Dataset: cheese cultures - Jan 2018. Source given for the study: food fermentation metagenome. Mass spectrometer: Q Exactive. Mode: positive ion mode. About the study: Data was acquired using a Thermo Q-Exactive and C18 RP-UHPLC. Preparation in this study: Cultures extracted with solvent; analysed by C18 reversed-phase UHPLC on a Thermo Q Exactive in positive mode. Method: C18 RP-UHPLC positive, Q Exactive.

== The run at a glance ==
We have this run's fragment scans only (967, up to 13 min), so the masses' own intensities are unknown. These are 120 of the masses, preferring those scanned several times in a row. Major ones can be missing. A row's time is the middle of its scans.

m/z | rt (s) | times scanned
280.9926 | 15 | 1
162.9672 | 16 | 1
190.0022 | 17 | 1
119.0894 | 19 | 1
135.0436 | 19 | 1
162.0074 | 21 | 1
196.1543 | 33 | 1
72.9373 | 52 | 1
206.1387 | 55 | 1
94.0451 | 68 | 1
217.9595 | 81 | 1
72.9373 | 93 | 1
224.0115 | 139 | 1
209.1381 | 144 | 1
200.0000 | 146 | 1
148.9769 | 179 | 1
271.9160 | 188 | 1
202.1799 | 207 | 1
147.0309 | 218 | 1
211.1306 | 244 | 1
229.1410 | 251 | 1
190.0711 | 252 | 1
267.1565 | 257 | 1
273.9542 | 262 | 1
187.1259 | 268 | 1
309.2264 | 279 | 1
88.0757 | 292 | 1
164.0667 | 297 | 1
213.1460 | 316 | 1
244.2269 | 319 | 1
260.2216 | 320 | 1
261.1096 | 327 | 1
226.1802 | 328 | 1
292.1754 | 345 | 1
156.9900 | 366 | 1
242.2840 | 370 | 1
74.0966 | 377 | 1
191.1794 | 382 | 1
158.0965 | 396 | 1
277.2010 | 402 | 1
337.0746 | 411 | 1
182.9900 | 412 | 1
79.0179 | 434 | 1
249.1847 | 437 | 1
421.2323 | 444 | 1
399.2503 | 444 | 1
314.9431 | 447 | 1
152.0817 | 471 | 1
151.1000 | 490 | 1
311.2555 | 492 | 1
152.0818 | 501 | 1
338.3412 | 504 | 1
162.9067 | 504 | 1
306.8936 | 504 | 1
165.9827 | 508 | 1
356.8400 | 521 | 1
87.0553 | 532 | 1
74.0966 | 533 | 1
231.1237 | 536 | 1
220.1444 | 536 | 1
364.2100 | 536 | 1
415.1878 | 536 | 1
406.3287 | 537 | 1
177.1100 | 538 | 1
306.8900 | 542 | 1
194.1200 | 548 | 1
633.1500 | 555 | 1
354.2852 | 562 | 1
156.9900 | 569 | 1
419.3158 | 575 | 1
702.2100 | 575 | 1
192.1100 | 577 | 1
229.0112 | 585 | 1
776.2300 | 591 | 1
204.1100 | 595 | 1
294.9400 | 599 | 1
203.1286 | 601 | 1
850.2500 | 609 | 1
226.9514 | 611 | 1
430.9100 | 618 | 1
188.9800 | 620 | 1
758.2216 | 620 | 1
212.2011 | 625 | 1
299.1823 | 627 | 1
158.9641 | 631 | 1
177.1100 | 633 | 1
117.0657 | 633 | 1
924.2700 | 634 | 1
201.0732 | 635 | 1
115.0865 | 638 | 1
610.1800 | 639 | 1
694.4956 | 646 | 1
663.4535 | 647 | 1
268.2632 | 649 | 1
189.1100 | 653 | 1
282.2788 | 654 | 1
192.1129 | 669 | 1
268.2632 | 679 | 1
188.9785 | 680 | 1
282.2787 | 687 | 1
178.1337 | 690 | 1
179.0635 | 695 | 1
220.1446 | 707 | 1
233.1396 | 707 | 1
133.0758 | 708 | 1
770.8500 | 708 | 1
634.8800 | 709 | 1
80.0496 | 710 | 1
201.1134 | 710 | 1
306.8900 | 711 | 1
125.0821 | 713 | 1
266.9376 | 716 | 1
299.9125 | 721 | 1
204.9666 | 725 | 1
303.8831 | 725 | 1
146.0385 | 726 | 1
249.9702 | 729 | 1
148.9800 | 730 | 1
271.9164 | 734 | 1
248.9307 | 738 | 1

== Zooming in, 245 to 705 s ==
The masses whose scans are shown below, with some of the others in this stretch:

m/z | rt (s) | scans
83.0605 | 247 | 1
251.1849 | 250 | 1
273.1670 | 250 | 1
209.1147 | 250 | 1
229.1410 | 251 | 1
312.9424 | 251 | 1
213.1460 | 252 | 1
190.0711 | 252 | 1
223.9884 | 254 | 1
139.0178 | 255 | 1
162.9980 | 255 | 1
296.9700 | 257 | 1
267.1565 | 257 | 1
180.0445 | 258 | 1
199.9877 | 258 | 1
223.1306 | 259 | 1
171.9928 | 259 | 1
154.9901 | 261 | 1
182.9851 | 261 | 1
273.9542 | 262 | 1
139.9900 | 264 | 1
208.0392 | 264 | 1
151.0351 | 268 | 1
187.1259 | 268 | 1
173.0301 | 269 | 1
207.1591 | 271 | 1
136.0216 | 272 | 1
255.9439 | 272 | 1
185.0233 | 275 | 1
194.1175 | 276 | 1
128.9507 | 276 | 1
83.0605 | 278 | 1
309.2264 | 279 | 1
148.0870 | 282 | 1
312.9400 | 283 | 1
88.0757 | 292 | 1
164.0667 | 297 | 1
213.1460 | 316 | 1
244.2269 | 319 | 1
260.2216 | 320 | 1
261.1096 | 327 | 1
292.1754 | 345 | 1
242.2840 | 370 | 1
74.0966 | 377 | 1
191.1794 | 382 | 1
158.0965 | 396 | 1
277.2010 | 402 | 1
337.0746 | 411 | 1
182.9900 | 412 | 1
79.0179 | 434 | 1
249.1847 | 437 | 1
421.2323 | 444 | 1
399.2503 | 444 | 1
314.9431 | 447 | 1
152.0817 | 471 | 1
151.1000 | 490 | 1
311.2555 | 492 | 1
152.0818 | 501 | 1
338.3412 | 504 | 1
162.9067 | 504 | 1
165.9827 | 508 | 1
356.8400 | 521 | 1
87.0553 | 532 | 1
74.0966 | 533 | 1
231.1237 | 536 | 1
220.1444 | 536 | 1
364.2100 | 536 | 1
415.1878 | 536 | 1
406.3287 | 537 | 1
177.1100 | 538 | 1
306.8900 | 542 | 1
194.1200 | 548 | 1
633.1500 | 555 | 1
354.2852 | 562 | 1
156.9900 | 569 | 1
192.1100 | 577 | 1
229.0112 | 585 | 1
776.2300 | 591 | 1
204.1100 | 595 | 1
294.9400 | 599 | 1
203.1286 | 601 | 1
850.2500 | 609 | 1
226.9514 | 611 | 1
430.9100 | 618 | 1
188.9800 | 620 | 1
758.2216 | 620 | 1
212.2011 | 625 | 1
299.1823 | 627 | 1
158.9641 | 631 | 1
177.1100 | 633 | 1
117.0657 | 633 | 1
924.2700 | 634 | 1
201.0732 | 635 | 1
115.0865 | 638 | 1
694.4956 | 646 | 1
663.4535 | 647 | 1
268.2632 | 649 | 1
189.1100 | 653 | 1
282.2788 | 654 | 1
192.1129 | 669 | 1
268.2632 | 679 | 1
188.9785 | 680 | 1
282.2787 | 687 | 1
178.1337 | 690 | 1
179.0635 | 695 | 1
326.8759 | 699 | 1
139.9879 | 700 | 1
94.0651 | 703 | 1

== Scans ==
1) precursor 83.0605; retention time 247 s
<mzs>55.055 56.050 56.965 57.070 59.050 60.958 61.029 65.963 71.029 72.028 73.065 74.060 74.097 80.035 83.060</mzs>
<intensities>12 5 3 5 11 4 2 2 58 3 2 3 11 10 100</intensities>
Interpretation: The ion is C4H7N2+. This scan alone may not settle the call.

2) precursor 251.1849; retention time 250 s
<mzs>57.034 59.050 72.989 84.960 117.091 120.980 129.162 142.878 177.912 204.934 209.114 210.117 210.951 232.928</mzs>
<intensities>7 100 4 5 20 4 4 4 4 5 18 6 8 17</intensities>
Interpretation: Tentatively Tetrapropylene glycol, CC(O)COC(C)COC(C)COC(C)CO (C12H26O5, [M+H]+). Confidence 0.61.
Ranked candidates for C12H26O5 [M+H]+:
Tetrapropylene glycol, CC(O)COC(C)COC(C)COC(C)CO, p=0.61
CC(O)COC(C)COCC(C)OCC(C)O, p=0.05
not listed, p=0.34
Peaks:
117.091: C6H13O2+ (C6H14O3 lost)
59.050: C3H7O+ (C9H20O4 lost)
57.034: C3H5O+

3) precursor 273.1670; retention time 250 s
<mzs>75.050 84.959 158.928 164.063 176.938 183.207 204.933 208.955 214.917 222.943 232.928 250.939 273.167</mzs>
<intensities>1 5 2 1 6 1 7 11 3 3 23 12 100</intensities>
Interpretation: Appears at about the same time as scan 2, and together they fit one molecule, C12H26O5, as [M+H]+ there and [M+Na]+ here. So this ion is probably C12H26NaO5+.

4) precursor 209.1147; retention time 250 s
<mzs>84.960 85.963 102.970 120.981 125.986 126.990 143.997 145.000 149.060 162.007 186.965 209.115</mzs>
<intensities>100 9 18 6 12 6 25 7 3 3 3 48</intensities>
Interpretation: Ion formula probably C10H18NaO3+. This spectrum alone may not be enough to confirm it. Some main peaks are unassigned, so the spectrum may be mixed.

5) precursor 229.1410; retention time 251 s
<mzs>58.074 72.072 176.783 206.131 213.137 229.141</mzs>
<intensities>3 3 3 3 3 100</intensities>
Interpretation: Ion formula probably C10H22NaO4+.

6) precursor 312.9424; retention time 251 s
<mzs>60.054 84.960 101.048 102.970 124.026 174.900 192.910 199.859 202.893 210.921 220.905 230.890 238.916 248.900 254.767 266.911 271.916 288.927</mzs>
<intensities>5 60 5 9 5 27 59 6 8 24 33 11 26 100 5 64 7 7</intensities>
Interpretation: Reads as inorganic or metal-containing ion. Confidence 0.80.

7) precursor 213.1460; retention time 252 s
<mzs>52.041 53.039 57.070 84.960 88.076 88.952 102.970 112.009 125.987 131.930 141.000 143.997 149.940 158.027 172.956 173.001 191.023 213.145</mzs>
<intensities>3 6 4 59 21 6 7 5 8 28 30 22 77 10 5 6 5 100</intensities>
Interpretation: Unknown.

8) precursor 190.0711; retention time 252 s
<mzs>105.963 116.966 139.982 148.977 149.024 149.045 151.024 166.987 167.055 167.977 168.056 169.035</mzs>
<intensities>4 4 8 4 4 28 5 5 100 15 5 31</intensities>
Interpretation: Reads as siloxane background ion. Confidence 0.95.

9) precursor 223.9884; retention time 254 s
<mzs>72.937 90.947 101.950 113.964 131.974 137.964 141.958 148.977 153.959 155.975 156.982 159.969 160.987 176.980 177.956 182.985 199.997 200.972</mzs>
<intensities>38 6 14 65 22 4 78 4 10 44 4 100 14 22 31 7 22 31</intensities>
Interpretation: Reads as inorganic or metal-containing ion. Confidence 0.80.

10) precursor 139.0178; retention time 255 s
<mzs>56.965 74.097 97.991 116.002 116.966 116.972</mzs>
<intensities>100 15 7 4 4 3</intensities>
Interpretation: Reads as inorganic or metal-containing ion. Confidence 0.80.

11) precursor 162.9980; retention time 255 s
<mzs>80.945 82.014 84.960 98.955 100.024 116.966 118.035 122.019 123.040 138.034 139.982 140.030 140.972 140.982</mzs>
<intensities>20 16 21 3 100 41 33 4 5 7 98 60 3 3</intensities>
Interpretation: Reads as inorganic or metal-containing ion. Confidence 0.80.

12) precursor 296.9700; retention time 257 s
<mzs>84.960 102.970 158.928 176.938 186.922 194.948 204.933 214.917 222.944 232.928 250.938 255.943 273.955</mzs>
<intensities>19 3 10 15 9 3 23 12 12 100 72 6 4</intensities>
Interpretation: Reads as inorganic or metal-containing ion. Confidence 0.80.

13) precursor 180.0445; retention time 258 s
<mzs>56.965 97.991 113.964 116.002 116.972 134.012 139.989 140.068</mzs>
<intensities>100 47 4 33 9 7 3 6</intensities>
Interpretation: Reads as calcium adduct ion (CaC6H10N3O+). Confidence 0.94.

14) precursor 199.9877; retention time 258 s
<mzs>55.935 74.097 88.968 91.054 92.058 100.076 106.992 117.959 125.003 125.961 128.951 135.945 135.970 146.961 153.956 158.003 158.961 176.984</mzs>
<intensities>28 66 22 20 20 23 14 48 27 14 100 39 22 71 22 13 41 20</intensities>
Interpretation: Reads as inorganic or metal-containing ion. Confidence 0.80.

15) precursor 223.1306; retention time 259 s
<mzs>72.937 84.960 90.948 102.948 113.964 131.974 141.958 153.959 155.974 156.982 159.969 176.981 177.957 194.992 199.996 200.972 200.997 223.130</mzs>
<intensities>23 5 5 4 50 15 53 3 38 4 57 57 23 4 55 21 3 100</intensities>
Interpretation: Reads as inorganic or metal-containing ion. Confidence 0.80.

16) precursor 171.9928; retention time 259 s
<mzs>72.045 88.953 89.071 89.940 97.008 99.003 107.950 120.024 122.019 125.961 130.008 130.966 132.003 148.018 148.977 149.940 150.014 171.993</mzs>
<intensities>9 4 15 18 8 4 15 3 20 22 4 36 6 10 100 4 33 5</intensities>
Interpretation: Reads as inorganic or metal-containing ion. Confidence 0.80.

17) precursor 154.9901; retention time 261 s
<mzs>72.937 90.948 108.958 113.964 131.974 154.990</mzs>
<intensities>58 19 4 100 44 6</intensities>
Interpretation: Reads as inorganic or metal-containing ion. Confidence 0.80.

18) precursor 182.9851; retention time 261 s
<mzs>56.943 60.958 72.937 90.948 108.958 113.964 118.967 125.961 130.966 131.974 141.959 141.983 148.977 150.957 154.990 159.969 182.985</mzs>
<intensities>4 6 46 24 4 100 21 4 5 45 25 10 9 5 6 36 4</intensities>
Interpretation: Reads as inorganic or metal-containing ion. Confidence 0.80.

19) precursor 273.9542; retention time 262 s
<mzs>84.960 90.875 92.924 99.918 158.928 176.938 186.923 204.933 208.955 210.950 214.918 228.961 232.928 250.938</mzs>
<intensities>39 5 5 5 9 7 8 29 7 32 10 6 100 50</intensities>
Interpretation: Reads as inorganic or metal-containing ion. Confidence 0.80.

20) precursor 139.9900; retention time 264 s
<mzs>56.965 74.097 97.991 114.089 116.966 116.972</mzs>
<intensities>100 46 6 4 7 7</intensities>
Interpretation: Reads as inorganic or metal-containing ion. Confidence 0.80.

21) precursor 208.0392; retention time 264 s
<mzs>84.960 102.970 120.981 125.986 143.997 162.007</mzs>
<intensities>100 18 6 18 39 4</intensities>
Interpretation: Reads as calcium adduct ion (CaC7H10N3O2+). Confidence 0.80.

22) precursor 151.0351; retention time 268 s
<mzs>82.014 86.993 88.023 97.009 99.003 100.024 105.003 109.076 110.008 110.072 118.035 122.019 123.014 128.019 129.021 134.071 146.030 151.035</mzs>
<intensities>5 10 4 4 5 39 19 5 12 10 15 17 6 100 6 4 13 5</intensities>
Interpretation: Reads as magnesium adduct ion (MgC5H7N2O2+). Confidence 0.81.

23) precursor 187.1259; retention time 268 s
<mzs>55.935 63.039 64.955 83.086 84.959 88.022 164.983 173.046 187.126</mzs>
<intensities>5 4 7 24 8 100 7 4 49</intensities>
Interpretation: Tentatively 3-cyclohexyl-1,1-dimethylthiourea, CN(C)C(=S)NC1CCCCC1 (C9H18N2S, [M+H]+). Confidence 0.63.
Ranked candidates for C9H18N2S [M+H]+:
3-cyclohexyl-1,1-dimethylthiourea, CN(C)C(=S)NC1CCCCC1, p=0.63
not listed, p=0.37
Peaks:
187.126: C9H19N2S+ (precursor)
88.022: C3H6NS+ (C6H13N lost)
83.086: C6H11+ (C3H8N2S lost)

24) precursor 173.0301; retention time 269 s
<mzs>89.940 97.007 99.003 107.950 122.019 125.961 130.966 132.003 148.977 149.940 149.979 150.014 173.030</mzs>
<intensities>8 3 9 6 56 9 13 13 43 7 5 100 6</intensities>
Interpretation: Reads as inorganic or metal-containing ion. This scan alone may not settle the call. Confidence 0.78.

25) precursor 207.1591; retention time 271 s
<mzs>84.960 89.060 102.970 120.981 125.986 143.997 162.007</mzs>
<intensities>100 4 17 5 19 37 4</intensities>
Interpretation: Ion formula probably C10H23O4+. This spectrum alone may not be enough to confirm it. Some main peaks are unassigned, so the spectrum may be mixed.

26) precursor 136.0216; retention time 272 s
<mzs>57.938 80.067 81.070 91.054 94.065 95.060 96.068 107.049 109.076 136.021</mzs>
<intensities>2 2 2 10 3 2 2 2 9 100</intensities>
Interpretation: Not annotated.

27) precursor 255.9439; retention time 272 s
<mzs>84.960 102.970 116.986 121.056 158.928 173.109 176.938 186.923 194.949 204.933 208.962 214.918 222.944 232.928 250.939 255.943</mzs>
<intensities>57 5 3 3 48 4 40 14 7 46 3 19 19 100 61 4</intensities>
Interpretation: Reads as inorganic or metal-containing ion. Confidence 0.80.

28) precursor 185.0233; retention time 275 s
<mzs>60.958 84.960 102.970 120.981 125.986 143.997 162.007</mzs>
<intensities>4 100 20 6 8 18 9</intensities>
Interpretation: Reads as calcium adduct ion (CaC5H9N2O3+). Confidence 0.93.

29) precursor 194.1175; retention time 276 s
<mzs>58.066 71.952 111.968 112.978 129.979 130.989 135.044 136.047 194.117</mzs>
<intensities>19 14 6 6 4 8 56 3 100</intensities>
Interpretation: C11H16NO2+; most likely C11H16NO2 as [M]+. No structure assigned. Confidence 0.81.
Ranked candidates for C11H16NO2 [M]+:
(4-carboxyphenyl)methyl-trimethylazanium, C[N+](C)(C)Cc1ccc(C(=O)O)cc1, p=0.48
(3-carboxyphenyl)methyl-trimethylazanium, C[N+](C)(C)Cc1cccc(C(=O)O)c1, p=0.03
not listed, p=0.49
Peaks:
194.117: C11H16NO2+ (precursor)
135.044: C8H7O2+ (C3H9N lost)
58.066: C3H8N+ (C8H8O2 lost)

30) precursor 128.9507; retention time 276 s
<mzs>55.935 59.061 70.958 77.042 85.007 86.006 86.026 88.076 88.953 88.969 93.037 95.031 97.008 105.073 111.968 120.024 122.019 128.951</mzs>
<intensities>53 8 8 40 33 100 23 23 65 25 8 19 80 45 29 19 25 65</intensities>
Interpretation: Reads as inorganic or metal-containing ion. This scan alone may not settle the call. Confidence 0.78.

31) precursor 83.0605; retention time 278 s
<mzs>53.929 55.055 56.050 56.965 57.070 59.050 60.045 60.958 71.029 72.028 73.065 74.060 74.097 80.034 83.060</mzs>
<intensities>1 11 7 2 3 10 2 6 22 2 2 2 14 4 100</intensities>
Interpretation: Ion formula probably C4H7N2+.

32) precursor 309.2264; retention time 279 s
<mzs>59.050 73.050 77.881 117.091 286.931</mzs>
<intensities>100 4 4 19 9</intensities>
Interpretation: C15H33O6+; most likely C15H32O6 as [M+H]+. No structure assigned. Confidence 0.83. Class: Organooxygen compounds.
Ranked candidates for C15H32O6 [M+H]+:
PPG (5), CC(O)COC(C)COC(C)COC(C)COC(C)CO, p=0.26
not listed, p=0.74
Peaks:
117.091: C6H13O2+ (C9H20O4 lost)
59.050: C3H7O+

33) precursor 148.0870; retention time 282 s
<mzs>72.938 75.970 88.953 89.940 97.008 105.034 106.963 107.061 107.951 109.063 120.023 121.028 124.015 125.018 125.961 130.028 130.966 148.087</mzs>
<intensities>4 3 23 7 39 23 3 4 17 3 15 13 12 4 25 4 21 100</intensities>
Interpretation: Ion formula probably C8H10N3+. This ion alone may not settle the call. Some main peaks are unassigned, so the spectrum may be mixed.

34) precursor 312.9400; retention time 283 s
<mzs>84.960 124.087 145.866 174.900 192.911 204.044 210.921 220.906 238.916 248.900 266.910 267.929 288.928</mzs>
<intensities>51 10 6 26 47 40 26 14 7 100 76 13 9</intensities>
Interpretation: Reads as inorganic or metal-containing ion. Confidence 0.80.

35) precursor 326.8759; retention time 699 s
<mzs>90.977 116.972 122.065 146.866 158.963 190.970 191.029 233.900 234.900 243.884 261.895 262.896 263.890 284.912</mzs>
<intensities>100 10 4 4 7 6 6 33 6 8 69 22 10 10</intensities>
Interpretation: Reads as inorganic or metal-containing ion. Confidence 0.80.

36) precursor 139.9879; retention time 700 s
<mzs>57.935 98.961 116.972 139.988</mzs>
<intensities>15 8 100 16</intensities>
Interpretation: Reads as nickel adduct ion (NiC4H6N2+). Confidence 0.60.

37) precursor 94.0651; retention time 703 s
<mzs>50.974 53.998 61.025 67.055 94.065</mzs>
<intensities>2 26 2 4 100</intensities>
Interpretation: Ion formula probably C6H8N+.

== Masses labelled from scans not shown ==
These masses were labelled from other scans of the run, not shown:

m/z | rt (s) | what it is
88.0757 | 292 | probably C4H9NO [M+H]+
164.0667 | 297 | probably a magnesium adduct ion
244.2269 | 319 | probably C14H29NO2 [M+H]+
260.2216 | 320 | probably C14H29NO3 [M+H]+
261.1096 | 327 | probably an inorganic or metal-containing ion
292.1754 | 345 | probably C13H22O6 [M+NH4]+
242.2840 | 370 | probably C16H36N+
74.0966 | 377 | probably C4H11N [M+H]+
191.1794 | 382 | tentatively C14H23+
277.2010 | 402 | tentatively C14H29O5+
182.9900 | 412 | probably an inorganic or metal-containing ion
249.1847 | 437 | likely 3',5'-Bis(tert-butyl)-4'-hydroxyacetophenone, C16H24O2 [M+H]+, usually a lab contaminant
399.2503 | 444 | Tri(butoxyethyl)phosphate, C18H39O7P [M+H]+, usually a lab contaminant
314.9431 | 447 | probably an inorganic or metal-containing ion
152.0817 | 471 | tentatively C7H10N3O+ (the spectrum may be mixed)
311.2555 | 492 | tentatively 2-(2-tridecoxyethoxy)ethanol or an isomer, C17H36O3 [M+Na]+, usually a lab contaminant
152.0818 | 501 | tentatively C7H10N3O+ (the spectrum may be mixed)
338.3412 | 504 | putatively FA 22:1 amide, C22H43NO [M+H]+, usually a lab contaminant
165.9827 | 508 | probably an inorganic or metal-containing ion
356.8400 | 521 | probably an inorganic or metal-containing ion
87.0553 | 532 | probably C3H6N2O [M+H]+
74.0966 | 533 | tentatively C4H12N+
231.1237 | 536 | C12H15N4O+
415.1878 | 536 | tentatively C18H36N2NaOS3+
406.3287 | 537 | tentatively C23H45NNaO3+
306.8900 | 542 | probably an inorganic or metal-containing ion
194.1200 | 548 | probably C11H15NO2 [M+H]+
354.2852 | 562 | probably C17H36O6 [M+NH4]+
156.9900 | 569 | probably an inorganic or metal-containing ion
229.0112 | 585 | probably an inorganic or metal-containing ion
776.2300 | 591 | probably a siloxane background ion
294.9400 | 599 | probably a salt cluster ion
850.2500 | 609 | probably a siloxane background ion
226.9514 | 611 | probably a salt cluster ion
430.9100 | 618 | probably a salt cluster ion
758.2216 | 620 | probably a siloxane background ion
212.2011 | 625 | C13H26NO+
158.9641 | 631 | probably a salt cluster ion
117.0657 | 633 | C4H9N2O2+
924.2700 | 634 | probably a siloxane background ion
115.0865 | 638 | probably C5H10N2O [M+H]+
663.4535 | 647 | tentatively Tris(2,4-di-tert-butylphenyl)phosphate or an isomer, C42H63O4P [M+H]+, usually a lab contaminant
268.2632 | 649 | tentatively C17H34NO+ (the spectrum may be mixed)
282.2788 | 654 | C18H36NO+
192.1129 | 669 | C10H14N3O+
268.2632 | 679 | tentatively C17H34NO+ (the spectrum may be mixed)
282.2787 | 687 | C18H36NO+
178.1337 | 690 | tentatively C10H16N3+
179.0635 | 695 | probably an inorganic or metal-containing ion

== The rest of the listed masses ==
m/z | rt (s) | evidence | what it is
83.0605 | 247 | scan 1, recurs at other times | probably C4H7N2+ (perhaps background, or a peak's tail)
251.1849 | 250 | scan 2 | tentatively Tetrapropylene glycol, C12H26O5 [M+H]+, usually a lab contaminant
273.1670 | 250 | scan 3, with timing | probably [M+Na]+ of the molecule that gives 251.1849 (tentatively Tetrapropylene glycol), usually a lab contaminant
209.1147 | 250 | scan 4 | tentatively C10H18NaO3+ (the spectrum may be mixed)
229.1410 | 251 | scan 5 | tentatively C10H22NaO4+
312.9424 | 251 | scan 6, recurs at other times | probably an inorganic or metal-containing ion (perhaps background, or a peak's tail)
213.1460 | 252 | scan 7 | unknown
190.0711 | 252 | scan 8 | probably a siloxane background ion
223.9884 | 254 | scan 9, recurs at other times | probably an inorganic or metal-containing ion (perhaps background, or a peak's tail)
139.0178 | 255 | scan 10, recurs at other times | probably an inorganic or metal-containing ion (perhaps background, or a peak's tail)
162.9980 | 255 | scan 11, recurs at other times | probably an inorganic or metal-containing ion (perhaps background, or a peak's tail)
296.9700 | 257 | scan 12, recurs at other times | probably an inorganic or metal-containing ion (perhaps background, or a peak's tail)
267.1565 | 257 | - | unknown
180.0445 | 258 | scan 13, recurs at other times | probably a calcium adduct ion (perhaps background, or a peak's tail)
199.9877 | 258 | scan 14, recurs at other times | probably an inorganic or metal-containing ion (perhaps background, or a peak's tail)
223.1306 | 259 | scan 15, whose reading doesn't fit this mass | unknown
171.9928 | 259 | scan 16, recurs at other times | probably an inorganic or metal-containing ion (perhaps background, or a peak's tail)
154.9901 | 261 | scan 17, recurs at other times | probably an inorganic or metal-containing ion (perhaps background, or a peak's tail)
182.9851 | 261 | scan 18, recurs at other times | probably an inorganic or metal-containing ion (perhaps background, or a peak's tail)
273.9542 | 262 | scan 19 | probably an inorganic or metal-containing ion
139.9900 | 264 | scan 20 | probably an inorganic or metal-containing ion
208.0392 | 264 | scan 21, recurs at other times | probably a calcium adduct ion (perhaps background, or a peak's tail)
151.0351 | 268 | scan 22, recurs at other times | probably a magnesium adduct ion (perhaps background, or a peak's tail)
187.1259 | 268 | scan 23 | tentatively 3-cyclohexyl-1,1-dimethylthiourea, C9H18N2S [M+H]+
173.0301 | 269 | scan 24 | probably an inorganic or metal-containing ion
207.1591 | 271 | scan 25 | tentatively C10H23O4+ (the spectrum may be mixed)
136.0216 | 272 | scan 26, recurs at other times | unknown (perhaps background, or a peak's tail)
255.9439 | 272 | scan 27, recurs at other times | probably an inorganic or metal-containing ion (perhaps background, or a peak's tail)
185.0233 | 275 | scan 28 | probably a calcium adduct ion
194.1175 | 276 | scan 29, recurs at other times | probably C11H16NO2 [M]+ (perhaps background, or a peak's tail)
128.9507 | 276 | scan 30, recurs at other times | probably an inorganic or metal-containing ion (perhaps background, or a peak's tail)
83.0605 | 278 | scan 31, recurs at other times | tentatively C4H7N2+ (perhaps background, or a peak's tail)
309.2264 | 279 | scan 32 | probably C15H32O6 [M+H]+
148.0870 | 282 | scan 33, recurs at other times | tentatively C8H10N3+ (the spectrum may be mixed) (perhaps background, or a peak's tail)
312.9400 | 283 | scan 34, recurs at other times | probably an inorganic or metal-containing ion (perhaps background, or a peak's tail)
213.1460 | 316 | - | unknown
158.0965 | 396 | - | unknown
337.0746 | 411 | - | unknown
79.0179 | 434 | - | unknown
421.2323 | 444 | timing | probably [M+Na]+ of the molecule that gives 399.2503 (Tri(butoxyethyl)phosphate), usually a lab contaminant
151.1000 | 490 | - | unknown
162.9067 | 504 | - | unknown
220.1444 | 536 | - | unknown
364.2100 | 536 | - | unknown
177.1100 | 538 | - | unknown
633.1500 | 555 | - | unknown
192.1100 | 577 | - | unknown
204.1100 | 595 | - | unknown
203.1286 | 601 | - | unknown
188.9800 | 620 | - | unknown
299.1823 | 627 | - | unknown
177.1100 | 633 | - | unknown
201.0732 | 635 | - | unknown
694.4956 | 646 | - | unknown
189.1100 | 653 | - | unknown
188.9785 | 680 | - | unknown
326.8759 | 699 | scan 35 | probably an inorganic or metal-containing ion
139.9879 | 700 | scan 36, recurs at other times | probably a nickel adduct ion (perhaps background, or a peak's tail)
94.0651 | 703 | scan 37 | tentatively C6H8N+

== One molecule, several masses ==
- At 250 s, 2 masses probably come from one molecule, tentatively Tetrapropylene glycol (C12H26O5), usually a lab contaminant: 251.1849 [M+H]+ and 273.1670 [M+Na]+.
- At 444 s, 2 masses probably come from one molecule, Tri(butoxyethyl)phosphate (C18H39O7P), usually a lab contaminant: 399.2503 [M+H]+ and 421.2323 [M+Na]+.